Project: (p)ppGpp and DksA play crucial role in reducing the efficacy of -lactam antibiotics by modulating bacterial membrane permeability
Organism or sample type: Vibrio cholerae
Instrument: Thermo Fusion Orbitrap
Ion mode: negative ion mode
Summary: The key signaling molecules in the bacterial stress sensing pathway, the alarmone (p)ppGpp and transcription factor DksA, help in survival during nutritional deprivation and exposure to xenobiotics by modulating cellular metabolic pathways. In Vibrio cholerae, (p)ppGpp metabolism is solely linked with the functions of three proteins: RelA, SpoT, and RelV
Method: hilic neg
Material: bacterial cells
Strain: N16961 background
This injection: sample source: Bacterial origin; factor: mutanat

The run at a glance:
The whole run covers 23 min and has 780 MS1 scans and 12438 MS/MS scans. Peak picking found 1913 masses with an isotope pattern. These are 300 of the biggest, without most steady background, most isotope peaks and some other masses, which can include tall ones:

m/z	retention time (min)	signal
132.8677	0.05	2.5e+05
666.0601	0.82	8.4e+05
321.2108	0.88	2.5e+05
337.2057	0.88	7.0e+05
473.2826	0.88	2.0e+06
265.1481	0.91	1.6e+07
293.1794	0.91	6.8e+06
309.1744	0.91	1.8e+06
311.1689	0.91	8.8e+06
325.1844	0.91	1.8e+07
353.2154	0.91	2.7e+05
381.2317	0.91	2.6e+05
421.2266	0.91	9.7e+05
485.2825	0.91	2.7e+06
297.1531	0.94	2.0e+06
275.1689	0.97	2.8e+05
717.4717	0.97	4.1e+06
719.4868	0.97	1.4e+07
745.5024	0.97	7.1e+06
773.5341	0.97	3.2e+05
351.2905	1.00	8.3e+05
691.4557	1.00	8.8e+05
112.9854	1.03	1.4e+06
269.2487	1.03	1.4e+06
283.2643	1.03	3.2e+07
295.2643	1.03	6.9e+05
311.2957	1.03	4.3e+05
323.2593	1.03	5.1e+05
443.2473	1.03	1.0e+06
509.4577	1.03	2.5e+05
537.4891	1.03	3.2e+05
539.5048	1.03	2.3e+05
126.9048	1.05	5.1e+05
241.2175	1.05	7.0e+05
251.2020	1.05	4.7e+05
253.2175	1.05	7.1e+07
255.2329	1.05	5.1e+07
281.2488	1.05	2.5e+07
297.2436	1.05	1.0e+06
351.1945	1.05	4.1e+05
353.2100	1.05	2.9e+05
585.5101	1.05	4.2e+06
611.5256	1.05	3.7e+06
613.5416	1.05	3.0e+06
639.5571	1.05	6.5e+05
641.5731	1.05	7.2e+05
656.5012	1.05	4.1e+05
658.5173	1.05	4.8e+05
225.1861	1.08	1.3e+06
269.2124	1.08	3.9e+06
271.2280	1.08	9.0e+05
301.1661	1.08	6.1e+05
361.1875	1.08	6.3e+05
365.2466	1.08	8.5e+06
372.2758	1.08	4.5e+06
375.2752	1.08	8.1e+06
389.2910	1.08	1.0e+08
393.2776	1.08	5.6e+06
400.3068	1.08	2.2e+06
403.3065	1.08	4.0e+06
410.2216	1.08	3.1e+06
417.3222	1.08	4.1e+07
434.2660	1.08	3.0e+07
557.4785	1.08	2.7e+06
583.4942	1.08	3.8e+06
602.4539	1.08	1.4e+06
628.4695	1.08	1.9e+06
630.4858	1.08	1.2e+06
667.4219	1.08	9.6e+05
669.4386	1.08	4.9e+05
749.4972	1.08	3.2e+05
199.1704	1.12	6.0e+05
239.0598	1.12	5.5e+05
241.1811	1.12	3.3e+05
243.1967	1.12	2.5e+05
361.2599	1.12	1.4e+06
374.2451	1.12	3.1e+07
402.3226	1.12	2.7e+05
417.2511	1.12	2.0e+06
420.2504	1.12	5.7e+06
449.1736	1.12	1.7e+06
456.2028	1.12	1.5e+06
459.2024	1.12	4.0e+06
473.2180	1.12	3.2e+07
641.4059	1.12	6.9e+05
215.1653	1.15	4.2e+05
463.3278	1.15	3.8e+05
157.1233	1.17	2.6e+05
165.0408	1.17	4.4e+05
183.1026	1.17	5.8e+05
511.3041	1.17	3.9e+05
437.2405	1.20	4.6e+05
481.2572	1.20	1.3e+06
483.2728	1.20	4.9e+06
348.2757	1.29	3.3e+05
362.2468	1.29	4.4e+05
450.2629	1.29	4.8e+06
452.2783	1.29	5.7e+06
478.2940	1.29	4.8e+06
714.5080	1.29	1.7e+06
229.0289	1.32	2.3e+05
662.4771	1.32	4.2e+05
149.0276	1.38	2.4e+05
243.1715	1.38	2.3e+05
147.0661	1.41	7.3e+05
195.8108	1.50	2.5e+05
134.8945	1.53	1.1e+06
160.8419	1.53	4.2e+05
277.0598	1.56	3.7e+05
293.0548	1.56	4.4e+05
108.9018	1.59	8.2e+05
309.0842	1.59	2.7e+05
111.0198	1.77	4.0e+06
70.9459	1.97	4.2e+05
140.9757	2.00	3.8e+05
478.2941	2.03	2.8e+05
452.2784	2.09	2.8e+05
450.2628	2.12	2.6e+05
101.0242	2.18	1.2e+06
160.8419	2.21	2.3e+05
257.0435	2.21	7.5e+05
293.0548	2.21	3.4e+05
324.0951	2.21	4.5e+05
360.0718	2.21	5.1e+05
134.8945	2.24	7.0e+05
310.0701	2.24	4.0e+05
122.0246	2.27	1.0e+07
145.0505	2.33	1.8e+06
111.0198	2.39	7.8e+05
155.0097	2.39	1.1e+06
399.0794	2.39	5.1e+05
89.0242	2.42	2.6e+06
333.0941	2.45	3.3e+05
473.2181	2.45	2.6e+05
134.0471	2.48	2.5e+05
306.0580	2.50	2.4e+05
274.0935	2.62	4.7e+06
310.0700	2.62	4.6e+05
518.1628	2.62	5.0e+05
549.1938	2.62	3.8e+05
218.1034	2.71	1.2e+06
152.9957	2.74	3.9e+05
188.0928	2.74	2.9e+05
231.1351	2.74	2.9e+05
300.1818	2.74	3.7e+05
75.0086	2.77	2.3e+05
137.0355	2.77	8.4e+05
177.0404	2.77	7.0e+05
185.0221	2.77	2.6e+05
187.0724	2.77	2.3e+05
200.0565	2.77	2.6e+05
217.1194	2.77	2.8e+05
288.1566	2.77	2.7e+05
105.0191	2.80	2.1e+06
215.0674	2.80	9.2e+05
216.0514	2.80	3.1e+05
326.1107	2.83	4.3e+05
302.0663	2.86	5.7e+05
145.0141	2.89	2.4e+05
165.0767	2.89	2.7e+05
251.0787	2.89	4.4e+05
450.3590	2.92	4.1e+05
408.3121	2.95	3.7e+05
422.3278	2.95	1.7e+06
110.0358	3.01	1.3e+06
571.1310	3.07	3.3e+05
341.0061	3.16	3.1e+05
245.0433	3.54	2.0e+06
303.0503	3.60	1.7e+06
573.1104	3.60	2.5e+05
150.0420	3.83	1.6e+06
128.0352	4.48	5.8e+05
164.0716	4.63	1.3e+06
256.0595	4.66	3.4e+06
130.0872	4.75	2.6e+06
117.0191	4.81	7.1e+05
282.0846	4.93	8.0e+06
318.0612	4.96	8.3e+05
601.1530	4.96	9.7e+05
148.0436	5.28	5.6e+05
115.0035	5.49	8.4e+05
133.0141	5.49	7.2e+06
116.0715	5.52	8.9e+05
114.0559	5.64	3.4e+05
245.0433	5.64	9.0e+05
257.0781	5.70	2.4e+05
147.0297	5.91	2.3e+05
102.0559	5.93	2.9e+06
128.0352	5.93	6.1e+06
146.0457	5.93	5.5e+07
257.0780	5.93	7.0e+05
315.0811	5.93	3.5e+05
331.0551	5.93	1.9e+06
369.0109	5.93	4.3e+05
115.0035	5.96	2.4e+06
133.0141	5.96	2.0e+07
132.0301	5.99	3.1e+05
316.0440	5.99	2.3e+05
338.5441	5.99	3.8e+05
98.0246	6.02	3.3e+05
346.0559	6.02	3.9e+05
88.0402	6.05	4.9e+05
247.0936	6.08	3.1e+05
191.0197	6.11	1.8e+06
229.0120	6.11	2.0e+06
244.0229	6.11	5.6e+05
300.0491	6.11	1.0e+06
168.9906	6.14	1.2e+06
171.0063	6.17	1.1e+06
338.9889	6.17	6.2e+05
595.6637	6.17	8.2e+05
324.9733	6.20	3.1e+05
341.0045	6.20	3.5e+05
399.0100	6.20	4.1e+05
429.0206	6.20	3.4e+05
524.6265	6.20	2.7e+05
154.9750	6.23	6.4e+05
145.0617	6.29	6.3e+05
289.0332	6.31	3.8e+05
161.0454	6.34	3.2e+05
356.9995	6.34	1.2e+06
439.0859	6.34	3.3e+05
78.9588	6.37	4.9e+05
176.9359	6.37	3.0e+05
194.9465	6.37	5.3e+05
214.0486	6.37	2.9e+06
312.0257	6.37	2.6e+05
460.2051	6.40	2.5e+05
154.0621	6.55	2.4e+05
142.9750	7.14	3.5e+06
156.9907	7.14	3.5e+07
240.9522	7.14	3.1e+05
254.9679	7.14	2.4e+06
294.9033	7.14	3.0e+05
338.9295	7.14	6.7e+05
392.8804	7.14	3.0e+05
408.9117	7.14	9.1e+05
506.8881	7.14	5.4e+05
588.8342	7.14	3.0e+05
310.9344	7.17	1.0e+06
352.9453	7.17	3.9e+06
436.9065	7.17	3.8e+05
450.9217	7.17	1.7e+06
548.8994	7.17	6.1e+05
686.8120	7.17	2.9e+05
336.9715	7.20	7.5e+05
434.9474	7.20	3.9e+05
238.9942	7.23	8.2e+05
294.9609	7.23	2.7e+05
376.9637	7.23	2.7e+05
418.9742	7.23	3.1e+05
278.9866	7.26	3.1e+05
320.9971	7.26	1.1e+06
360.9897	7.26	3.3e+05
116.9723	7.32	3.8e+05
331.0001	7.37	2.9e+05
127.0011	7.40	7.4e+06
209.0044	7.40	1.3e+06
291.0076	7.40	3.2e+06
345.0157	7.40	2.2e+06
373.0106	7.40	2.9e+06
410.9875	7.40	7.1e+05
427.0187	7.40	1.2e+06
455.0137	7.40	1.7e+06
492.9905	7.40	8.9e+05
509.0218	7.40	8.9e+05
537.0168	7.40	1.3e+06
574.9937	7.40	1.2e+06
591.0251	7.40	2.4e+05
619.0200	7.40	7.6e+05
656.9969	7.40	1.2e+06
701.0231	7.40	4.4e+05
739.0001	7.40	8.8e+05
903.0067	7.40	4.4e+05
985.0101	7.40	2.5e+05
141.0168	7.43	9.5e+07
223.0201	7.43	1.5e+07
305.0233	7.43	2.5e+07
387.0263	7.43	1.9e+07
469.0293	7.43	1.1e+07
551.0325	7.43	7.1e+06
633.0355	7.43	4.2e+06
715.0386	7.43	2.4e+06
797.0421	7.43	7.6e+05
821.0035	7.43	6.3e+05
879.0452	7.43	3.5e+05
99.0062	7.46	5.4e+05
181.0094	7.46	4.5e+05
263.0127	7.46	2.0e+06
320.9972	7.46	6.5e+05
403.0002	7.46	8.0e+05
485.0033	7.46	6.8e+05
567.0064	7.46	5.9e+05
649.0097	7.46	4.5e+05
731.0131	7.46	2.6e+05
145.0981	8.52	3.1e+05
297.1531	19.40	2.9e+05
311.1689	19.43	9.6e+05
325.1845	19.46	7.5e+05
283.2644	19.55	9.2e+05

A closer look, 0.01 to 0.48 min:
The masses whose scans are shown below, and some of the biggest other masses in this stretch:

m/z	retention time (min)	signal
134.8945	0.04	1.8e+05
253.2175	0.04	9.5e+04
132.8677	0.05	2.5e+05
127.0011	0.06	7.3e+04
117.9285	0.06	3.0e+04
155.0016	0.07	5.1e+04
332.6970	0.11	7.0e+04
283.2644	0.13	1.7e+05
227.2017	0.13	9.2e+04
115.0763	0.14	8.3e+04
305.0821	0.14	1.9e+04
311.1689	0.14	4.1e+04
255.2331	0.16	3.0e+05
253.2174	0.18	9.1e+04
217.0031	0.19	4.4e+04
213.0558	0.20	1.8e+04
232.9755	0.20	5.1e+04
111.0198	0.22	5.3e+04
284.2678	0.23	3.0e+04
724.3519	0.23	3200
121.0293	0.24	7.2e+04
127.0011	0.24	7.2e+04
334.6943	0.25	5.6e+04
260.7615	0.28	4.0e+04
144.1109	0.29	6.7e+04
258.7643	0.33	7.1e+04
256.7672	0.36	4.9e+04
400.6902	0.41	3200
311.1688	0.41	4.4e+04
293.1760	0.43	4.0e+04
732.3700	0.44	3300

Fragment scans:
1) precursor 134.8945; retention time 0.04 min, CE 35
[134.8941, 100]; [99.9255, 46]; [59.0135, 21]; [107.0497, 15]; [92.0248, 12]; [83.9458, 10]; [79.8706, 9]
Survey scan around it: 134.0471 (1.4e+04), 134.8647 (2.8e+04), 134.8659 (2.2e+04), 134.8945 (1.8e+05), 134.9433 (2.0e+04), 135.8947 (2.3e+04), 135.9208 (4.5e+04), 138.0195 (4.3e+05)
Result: No annotation.

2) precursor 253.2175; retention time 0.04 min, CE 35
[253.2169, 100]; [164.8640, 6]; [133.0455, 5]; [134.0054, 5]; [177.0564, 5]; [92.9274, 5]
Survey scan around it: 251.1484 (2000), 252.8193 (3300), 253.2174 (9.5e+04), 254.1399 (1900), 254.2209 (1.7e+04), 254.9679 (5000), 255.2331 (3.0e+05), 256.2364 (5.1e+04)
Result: Best ion formula, uncertain: C16H29O2-.

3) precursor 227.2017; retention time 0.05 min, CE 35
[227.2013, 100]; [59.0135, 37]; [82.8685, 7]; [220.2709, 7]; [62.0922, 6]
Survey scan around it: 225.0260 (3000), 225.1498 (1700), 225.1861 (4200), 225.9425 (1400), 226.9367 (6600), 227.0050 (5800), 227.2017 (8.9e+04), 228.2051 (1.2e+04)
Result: Ion C14H27O2-, likely [M-H]- of C14H28O2; structure open. Estimated probability 0.74.
Candidates for C14H28O2 [M-H]-, with the chance of each: Dodecyl acetate, CCCCCCCCCCCCOC(C)=O, p=0.25; dodecan-6-yl acetate, CCCCCCC(CCCCC)OC(C)=O, p=0.03; none of these, p=0.72
Peaks: 59.0135: C2H3O2-; 227.2013: C14H27O2- precursor

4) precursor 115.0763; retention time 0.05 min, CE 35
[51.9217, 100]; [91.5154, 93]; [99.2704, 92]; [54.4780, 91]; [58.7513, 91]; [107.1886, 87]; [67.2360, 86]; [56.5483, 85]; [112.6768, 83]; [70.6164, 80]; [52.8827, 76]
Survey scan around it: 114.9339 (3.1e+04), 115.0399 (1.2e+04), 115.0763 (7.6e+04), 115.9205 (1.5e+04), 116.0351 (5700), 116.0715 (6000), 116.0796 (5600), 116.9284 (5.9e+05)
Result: The ion is C6H11O2-. A better scan would help confirm this. Much of the strong signal is not assigned to this ion.

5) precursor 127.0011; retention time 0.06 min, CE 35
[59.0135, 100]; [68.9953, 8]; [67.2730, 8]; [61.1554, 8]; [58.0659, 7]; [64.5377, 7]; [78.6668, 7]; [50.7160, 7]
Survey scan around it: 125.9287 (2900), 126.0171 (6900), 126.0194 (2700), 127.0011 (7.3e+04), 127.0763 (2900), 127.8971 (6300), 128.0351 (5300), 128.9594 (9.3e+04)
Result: Best ion formula, uncertain: C3H2F3O2-. Much of the strong signal is not assigned to this ion.

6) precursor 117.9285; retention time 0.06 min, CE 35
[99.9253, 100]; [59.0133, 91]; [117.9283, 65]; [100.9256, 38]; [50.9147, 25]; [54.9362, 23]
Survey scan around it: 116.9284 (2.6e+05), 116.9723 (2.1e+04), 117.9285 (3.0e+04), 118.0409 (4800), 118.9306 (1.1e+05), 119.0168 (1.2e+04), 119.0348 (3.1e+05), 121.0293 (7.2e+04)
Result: Reads as inorganic or metal-containing ion. Estimated probability 0.65.

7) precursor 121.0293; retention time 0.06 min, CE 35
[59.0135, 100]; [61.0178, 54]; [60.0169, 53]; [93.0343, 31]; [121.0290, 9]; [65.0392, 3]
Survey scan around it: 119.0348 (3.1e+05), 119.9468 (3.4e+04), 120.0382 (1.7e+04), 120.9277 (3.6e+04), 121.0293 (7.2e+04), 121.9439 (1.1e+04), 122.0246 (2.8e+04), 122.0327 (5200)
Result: Ion C7H5O2-, likely [M-H]- of C7H6O2; structure open.

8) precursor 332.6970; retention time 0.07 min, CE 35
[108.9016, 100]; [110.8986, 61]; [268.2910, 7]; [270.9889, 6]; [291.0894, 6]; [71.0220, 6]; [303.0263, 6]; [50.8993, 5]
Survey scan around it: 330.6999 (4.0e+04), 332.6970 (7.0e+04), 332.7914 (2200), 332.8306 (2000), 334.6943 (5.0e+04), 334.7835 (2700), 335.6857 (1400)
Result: Reads as inorganic or metal-containing ion. Estimated probability 0.65.

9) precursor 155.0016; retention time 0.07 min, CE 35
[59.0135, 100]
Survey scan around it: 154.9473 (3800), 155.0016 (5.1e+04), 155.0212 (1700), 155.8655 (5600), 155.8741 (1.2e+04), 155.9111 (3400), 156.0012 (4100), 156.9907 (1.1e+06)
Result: Best ion formula, uncertain: C3H7O5S-. The call may need more than this one scan. Estimated probability 0.84.
Candidates for C3H8O5S [M-H]-, with the chance of each: LLQ, O=S(=O)(O)CC(O)CO, p=0.45; 2,2-dihydroxypropane-1-sulfonic acid, CC(O)(O)CS(=O)(=O)O, p=0.03; none of these, p=0.52
Peaks: 59.0135: C2H3O2- (loss of CH4O3S)

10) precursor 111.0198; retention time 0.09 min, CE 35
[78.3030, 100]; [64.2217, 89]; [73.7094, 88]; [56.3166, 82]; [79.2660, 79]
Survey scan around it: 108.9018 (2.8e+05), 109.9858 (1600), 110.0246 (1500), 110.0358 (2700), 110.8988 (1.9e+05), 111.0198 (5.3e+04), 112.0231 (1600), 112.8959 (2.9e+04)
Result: Best ion formula, uncertain: C4H3N2O2-. A better scan would help confirm this. Much of the strong signal is not assigned to this ion. The spectrum may be mixed.

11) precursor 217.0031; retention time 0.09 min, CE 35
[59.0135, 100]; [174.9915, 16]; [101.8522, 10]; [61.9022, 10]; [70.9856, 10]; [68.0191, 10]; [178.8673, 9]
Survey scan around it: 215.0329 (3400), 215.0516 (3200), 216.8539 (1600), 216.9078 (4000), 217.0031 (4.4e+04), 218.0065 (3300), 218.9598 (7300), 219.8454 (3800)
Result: Precursor loses C2H2O to 174.9915.

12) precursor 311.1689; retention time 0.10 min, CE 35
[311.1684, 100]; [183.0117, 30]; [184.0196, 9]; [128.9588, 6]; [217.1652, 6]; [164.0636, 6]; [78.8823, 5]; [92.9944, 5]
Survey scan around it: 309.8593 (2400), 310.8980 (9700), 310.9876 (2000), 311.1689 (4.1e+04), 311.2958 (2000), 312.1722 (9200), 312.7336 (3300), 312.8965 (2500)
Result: Best ion formula, uncertain: C17H27O3S-. Estimated probability 0.55.
Candidates for C17H28O3S [M-H]-, with the chance of each: 4-undecan-3-ylbenzenesulfonic acid, CCCCCCCCC(CC)c1ccc(S(=O)(=O)O)cc1, p=0.22; 4-undecylbenzenesulfonic acid, CCCCCCCCCCCc1ccc(S(=O)(=O)O)cc1, p=0.10; 4-undecan-2-ylbenzenesulfonic acid, CCCCCCCCCC(C)c1ccc(S(=O)(=O)O)cc1, p=0.04; C11-LAS, CCCCCCC(CCCC)c1ccc(S(=O)(=O)O)cc1, p=0.04; none of these, p=0.60
Peaks: 183.0117: C8H7O3S-; 184.0196: C8H8O3S-•; 311.1684: C17H27O3S- precursor

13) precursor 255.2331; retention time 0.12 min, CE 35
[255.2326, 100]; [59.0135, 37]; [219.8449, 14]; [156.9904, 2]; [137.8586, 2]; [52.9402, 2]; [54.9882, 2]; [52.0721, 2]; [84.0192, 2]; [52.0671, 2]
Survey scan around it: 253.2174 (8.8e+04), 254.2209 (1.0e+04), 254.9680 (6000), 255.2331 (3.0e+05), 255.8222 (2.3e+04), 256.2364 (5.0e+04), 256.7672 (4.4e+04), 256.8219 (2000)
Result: Ion C16H31O2-, likely [M-H]- of C16H32O2; structure open. A better scan would help confirm this. Estimated probability 0.84.
Peaks: 59.0135: C2H3O2-; 255.2326: C16H31O2- precursor

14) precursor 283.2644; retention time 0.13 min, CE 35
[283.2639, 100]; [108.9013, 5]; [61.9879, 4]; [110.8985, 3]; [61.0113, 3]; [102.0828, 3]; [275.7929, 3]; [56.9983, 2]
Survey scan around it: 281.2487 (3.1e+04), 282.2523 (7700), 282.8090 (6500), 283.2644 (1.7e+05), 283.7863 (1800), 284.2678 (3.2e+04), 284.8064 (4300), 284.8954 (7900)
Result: Best ion formula, uncertain: C18H35O2-.

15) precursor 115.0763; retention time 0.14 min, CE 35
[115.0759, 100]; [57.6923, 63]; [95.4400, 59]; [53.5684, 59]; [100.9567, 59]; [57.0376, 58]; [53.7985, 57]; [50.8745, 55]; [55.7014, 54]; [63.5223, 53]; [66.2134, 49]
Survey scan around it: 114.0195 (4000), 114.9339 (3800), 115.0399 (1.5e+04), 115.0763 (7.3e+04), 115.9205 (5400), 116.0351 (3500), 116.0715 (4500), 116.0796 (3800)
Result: The ion is C6H11O2-. A better scan would help confirm this. Much of the strong signal is not assigned to this ion.

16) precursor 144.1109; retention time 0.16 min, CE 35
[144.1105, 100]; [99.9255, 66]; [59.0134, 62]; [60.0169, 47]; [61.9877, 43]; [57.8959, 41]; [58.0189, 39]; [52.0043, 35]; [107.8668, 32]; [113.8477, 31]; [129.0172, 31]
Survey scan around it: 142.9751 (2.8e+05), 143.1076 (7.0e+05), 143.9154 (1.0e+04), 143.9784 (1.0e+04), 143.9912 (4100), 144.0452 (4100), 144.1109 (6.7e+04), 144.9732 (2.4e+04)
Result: Best ion formula, uncertain: C8H15O2-. The selected precursor is its M+1 isotope peak.

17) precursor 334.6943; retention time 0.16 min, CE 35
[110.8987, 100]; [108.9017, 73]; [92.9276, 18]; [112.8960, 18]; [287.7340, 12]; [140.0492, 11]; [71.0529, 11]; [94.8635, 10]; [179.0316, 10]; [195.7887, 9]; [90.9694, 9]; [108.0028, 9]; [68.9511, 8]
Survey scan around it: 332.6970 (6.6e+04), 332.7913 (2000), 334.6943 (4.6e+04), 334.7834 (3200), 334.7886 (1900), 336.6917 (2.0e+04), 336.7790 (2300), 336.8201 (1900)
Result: Reads as inorganic or metal-containing ion. Estimated probability 0.80.

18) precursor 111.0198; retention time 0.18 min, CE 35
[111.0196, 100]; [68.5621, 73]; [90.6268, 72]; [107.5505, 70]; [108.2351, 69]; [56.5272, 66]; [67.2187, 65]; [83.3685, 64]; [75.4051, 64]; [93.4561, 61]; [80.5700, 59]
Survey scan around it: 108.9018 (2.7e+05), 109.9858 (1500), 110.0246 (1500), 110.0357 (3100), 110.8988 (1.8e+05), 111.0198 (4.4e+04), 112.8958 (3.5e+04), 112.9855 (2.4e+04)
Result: Best ion formula, uncertain: C4H3N2O2-. A better scan would help confirm this. Much of the strong signal is not assigned to this ion. The spectrum may be mixed.

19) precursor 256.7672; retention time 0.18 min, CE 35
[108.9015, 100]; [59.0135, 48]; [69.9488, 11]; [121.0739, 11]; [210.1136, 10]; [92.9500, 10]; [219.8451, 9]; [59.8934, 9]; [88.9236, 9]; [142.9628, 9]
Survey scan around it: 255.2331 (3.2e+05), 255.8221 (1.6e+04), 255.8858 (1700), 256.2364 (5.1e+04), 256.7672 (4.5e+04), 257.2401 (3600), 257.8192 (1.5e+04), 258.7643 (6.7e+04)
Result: Reads as inorganic or metal-containing ion. A better scan would help confirm this. Estimated probability 0.78. The spectrum may be mixed.

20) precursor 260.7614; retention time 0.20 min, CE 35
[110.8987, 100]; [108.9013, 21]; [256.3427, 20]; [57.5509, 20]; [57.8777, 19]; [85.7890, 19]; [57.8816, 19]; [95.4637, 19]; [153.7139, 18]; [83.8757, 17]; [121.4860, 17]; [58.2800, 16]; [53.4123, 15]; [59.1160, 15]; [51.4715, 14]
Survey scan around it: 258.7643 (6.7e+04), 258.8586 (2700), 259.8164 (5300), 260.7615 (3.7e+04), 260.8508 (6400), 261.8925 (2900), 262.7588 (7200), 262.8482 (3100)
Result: Reads as inorganic or metal-containing ion. A better scan would help confirm this. Estimated probability 0.78.

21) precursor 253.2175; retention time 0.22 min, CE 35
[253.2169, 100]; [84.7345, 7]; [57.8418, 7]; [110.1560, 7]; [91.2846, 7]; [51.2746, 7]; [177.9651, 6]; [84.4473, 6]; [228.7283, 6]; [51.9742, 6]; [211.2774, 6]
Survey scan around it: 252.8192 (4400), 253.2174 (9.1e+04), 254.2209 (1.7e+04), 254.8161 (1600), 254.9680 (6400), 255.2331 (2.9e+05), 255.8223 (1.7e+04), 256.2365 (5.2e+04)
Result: Best ion formula, uncertain: C16H29O2-. A better scan would help confirm this.

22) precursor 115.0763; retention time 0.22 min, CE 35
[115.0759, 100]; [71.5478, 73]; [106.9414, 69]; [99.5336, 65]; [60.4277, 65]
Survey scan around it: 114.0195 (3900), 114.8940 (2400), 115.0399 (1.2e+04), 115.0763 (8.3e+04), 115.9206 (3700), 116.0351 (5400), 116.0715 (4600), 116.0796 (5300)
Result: Best ion formula, uncertain: C6H11O2-. A better scan would help confirm this. Much of the strong signal is not assigned to this ion.

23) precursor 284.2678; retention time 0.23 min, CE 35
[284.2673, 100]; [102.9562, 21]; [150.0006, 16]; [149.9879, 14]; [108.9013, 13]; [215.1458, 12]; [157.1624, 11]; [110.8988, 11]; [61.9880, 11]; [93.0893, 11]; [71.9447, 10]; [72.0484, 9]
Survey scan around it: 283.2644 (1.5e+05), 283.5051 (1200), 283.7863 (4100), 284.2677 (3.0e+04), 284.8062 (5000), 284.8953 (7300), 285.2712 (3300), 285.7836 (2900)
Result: Best ion formula, uncertain: C18H35O2-. The selected precursor is its M+1 isotope peak.

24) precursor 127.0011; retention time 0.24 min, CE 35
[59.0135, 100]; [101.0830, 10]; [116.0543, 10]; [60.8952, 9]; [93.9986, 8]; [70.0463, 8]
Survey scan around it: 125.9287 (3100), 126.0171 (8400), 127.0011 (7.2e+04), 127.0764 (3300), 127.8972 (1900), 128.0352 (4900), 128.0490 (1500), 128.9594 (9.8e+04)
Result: No confident match or formula.

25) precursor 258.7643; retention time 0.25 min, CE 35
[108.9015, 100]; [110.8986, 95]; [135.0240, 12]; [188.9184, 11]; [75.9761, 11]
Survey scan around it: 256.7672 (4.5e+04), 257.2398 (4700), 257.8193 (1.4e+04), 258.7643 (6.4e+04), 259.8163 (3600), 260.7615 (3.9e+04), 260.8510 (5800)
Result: Reads as inorganic or metal-containing ion. Estimated probability 0.65.

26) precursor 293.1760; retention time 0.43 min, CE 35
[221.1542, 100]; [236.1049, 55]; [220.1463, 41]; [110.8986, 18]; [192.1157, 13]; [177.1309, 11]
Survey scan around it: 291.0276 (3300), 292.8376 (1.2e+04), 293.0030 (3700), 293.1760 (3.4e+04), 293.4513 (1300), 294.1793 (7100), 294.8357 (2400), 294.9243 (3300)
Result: The ion is C17H25O4-. Estimated probability 1.00.
Peaks: 192.1157: C12H16O2-•; 220.1463: C14H20O2-•; 221.1542: C14H21O2- (loss of C3H4O2); 236.1049: C13H16O4-•

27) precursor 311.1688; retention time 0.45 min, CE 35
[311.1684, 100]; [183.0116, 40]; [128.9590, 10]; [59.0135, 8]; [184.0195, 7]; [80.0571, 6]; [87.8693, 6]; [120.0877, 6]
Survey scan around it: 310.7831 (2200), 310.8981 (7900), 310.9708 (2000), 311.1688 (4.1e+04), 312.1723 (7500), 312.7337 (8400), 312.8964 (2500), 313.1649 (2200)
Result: Ion C17H27O3S-, likely [M-H]- of C17H28O3S; structure open. Estimated probability 0.90.
Candidates for C17H28O3S [M-H]-, with the chance of each: 4-undecan-3-ylbenzenesulfonic acid, CCCCCCCCC(CC)c1ccc(S(=O)(=O)O)cc1, p=0.13; 4-undecan-6-ylbenzenesulfonic acid, CCCCCC(CCCCC)c1ccc(S(=O)(=O)O)cc1, p=0.11; C11-LAS, CCCCCCC(CCCC)c1ccc(S(=O)(=O)O)cc1, p=0.07; 4-undecan-2-ylbenzenesulfonic acid, CCCCCCCCCC(C)c1ccc(S(=O)(=O)O)cc1, p=0.07; none of these, p=0.62
Peaks: 59.0135: C2H3O2-; 183.0116: C8H7O3S-; 184.0195: C8H8O3S-•; 311.1684: C17H27O3S- precursor

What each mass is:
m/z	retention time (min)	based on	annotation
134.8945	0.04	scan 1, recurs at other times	unknown (perhaps background, or a peak's tail)
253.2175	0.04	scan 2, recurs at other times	tentatively C16H29O2- (perhaps background, or a peak's tail)
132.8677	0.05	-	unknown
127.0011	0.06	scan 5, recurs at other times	tentatively C3H2F3O2- (the spectrum may be mixed) (perhaps background, or a peak's tail)
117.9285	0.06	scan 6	probably an inorganic or metal-containing ion
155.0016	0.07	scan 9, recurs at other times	tentatively C3H7O5S- (perhaps background, or a peak's tail)
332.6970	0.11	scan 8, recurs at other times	probably an inorganic or metal-containing ion (perhaps background, or a peak's tail)
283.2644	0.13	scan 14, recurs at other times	tentatively C18H35O2- (perhaps background, or a peak's tail)
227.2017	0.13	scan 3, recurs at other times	probably C14H28O2 [M-H]- (perhaps background, or a peak's tail)
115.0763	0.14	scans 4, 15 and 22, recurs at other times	probably C6H11O2- (the spectrum may be mixed) (perhaps background, or a peak's tail)
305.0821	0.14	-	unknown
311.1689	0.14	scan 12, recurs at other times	tentatively C17H27O3S- (perhaps background, or a peak's tail)
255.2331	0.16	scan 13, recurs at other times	probably C16H32O2 [M-H]- (perhaps background, or a peak's tail)
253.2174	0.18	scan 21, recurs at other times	tentatively C16H29O2- (perhaps background, or a peak's tail)
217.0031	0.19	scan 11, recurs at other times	unknown (perhaps background, or a peak's tail)
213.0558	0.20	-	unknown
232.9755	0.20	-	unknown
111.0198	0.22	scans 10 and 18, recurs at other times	tentatively C4H3N2O2- (the spectrum may be mixed) (perhaps background, or a peak's tail)
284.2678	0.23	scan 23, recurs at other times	perhaps an isotope peak of C18H35O2- (perhaps background, or a peak's tail)
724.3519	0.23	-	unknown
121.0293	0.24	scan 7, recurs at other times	probably C7H6O2 [M-H]- (perhaps background, or a peak's tail)
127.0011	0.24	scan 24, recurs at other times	unknown (perhaps background, or a peak's tail)
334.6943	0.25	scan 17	probably an inorganic or metal-containing ion
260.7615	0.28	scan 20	probably an inorganic or metal-containing ion
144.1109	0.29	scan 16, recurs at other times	perhaps an isotope peak of C8H15O2- (perhaps background, or a peak's tail)
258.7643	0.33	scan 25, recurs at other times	probably an inorganic or metal-containing ion (perhaps background, or a peak's tail)
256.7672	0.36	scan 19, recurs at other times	probably an inorganic or metal-containing ion (perhaps background, or a peak's tail)
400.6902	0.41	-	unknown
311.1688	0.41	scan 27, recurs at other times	probably C17H28O3S [M-H]- (perhaps background, or a peak's tail)
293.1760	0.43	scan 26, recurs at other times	C17H25O4- (perhaps background, or a peak's tail)
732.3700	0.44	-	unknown